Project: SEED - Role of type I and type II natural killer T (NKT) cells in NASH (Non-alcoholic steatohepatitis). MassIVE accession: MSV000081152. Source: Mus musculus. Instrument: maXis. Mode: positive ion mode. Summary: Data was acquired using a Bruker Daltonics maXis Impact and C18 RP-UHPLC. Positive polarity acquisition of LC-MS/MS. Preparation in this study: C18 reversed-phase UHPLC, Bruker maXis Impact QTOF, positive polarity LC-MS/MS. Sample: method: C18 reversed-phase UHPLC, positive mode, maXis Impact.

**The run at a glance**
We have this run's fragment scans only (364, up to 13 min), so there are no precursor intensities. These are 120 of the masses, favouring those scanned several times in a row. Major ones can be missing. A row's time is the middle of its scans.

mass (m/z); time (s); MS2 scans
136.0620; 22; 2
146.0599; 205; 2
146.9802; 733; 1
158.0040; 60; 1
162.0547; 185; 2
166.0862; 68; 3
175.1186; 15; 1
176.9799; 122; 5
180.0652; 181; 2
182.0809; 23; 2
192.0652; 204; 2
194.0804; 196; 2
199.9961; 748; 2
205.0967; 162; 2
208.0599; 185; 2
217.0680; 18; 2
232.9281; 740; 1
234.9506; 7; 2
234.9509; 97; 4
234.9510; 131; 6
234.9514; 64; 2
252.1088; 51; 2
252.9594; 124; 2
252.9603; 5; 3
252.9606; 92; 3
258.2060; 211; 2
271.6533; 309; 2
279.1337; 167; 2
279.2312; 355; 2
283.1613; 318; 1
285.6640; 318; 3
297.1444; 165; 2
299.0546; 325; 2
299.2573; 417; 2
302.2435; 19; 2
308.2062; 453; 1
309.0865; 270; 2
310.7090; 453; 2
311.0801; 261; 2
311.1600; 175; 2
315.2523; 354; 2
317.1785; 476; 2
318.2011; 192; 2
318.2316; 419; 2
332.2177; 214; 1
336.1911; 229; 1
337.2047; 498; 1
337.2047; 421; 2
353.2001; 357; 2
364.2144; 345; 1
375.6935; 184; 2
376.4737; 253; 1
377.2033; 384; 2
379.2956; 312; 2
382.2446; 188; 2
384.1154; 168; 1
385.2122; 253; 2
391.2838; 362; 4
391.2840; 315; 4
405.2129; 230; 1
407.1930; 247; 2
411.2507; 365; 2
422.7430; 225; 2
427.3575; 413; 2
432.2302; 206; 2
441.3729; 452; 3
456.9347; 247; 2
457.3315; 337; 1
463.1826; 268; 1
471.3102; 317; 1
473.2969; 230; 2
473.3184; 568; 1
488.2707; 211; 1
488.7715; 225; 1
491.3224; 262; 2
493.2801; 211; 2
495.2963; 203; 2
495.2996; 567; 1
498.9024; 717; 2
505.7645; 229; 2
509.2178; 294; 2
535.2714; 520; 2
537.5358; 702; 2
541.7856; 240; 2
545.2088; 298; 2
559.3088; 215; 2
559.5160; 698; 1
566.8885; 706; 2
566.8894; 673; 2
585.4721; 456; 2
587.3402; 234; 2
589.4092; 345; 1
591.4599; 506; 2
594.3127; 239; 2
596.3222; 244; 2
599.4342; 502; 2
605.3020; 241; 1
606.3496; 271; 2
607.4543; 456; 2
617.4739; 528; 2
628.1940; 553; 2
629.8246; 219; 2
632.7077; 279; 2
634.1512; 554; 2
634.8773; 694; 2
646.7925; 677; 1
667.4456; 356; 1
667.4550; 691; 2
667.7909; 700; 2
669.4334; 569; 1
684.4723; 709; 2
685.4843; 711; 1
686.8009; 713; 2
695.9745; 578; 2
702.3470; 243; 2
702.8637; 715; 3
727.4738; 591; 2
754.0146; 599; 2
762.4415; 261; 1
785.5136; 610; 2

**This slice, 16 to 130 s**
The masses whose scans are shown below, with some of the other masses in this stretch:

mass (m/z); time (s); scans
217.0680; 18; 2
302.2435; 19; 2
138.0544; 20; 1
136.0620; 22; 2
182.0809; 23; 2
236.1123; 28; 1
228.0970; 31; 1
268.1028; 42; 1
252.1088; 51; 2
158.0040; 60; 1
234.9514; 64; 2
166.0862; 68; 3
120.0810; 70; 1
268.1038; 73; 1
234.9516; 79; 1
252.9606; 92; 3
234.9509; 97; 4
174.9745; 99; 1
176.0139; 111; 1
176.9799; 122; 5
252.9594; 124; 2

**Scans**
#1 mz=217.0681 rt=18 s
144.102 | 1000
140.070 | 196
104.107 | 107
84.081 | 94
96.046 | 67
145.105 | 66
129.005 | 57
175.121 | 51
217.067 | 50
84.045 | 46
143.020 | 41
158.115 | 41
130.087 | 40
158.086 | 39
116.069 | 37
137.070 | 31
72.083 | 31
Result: Ion formula probably C7H14NaO6+. This spectrum alone may not be enough to confirm it. Some main peaks are unassigned, so the spectrum may be mixed.

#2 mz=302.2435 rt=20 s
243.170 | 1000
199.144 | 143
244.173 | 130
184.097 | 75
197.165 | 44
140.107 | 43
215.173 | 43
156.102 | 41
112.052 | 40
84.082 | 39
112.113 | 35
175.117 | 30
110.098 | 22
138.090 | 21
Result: Ion formula probably C15H32N3O3+. Confidence 0.64.
Peak assignments: 243.170 C12H23N2O3+ (C3H9N lost) | 199.144 C10H19N2O2+ | 197.165 C11H21N2O+ | 156.102 C8H14NO2+ | 140.107 C8H14NO+

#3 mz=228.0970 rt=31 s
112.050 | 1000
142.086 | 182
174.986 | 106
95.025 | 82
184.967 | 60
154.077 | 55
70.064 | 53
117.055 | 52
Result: Likely formula C9H13N3O4 ([M+H]+, ion C9H14N3O4+). Confidence 0.83.
Peak assignments: 142.086 C7H12NO2+ (C2H2N2O2 lost) | 117.055 C5H9O3+ | 112.050 C4H6N3O+ | 95.025 C4H3N2O+ | 70.064 C4H8N+
Chance of each structure for C9H13N3O4 [M+H]+: Deoxycytidine, N=c1ccn(C2CC(O)C(CO)O2)c(O)n1: 0.21 | not listed: 0.79

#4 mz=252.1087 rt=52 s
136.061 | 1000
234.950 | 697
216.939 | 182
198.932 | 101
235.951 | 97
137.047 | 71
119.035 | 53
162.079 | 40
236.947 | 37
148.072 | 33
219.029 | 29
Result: Tentatively Deoxyadenosine, Nc1ncnc2c1ncn2C1CC(O)C(CO)O1 (C10H13N5O3, [M+H]+). Confidence 0.63.
Peak assignments: 137.047 C5H5N4O+ | 136.061 C5H6N5+ | 119.035 C5H3N4+
Chance of each structure for C10H13N5O3 [M+H]+: Deoxyadenosine, Nc1ncnc2c1ncn2C1CC(O)C(CO)O1: 0.63 | cordycepin, Nc1ncnc2c1ncn2C1OC(CO)CC1O: 0.05 | 5'-deoxyadenosine, CC1OC(n2cnc3c(N)ncnc32)C(O)C1O: 0.04 | not listed: 0.28

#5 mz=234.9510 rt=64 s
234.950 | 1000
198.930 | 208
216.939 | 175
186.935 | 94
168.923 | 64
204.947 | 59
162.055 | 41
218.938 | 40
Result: Reads as inorganic or metal-containing ion. Confidence 0.80.

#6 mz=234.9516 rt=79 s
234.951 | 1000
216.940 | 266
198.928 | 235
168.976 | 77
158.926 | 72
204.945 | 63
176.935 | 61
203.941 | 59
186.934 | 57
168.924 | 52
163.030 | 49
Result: Reads as inorganic or metal-containing ion. Confidence 0.80.

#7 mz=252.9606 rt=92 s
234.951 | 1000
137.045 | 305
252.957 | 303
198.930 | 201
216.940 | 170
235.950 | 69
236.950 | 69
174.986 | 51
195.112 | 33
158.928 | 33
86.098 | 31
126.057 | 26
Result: Reads as inorganic or metal-containing ion. Confidence 0.80.

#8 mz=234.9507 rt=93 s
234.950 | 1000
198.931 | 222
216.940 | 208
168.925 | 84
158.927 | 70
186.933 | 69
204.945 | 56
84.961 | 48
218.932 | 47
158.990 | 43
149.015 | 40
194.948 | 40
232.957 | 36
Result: Reads as inorganic or metal-containing ion. Confidence 0.80.

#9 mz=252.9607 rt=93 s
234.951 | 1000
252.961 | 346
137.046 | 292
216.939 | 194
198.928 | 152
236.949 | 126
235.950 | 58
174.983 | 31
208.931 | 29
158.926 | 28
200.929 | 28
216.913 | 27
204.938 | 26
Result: Reads as inorganic or metal-containing ion. Confidence 0.80.

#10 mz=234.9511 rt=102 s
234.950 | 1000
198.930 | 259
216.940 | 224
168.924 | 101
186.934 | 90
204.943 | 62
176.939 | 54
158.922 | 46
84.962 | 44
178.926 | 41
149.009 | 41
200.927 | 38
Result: Reads as inorganic or metal-containing ion. Confidence 0.80.

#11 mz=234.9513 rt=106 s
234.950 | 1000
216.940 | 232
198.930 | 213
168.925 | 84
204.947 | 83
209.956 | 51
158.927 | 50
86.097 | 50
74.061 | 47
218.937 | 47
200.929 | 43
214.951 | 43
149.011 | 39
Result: Reads as inorganic or metal-containing ion. Confidence 0.80.

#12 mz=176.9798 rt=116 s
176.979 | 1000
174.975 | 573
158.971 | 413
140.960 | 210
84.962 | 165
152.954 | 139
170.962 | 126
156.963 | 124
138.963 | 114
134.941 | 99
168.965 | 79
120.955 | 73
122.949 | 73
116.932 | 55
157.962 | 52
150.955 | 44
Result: Reads as inorganic or metal-containing ion. Confidence 0.80.

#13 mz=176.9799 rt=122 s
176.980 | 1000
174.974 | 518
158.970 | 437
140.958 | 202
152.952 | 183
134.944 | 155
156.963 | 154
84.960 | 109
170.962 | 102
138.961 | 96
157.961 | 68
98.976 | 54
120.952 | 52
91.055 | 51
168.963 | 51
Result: Reads as inorganic or metal-containing ion. Confidence 0.80.

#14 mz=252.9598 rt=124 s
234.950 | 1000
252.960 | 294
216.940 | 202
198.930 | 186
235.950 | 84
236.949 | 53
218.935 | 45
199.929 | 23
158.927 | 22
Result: Reads as inorganic or metal-containing ion. Confidence 0.80.

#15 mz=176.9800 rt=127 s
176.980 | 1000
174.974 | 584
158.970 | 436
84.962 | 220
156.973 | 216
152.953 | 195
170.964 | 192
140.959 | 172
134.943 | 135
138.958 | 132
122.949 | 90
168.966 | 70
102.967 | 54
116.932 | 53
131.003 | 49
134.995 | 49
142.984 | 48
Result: Reads as inorganic or metal-containing ion. Confidence 0.80.

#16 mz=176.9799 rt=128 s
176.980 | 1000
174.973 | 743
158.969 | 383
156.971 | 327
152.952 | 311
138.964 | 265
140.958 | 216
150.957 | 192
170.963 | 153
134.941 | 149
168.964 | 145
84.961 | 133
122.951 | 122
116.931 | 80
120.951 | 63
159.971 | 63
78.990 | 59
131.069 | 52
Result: Reads as inorganic or metal-containing ion. Confidence 0.80.

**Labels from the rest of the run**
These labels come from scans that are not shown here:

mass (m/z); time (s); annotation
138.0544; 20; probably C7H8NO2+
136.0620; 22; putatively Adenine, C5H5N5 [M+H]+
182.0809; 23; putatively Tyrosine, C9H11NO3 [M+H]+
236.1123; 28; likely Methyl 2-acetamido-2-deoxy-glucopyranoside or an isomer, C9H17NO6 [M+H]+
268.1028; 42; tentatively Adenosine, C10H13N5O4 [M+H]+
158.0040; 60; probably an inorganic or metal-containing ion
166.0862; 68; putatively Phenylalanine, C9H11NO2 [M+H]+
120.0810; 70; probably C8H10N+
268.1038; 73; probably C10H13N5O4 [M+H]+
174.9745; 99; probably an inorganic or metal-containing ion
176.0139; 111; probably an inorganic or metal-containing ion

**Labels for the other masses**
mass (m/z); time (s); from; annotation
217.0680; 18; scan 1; tentatively C7H14NaO6+ (the spectrum may be mixed)
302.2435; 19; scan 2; tentatively C15H32N3O3+
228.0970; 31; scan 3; probably C9H13N3O4 [M+H]+
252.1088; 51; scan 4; tentatively Deoxyadenosine, C10H13N5O3 [M+H]+
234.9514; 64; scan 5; probably an inorganic or metal-containing ion
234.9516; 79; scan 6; probably an inorganic or metal-containing ion
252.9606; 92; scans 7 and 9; probably an inorganic or metal-containing ion
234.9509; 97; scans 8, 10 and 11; probably an inorganic or metal-containing ion
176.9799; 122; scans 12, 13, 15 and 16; probably an inorganic or metal-containing ion
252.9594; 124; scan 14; probably an inorganic or metal-containing ion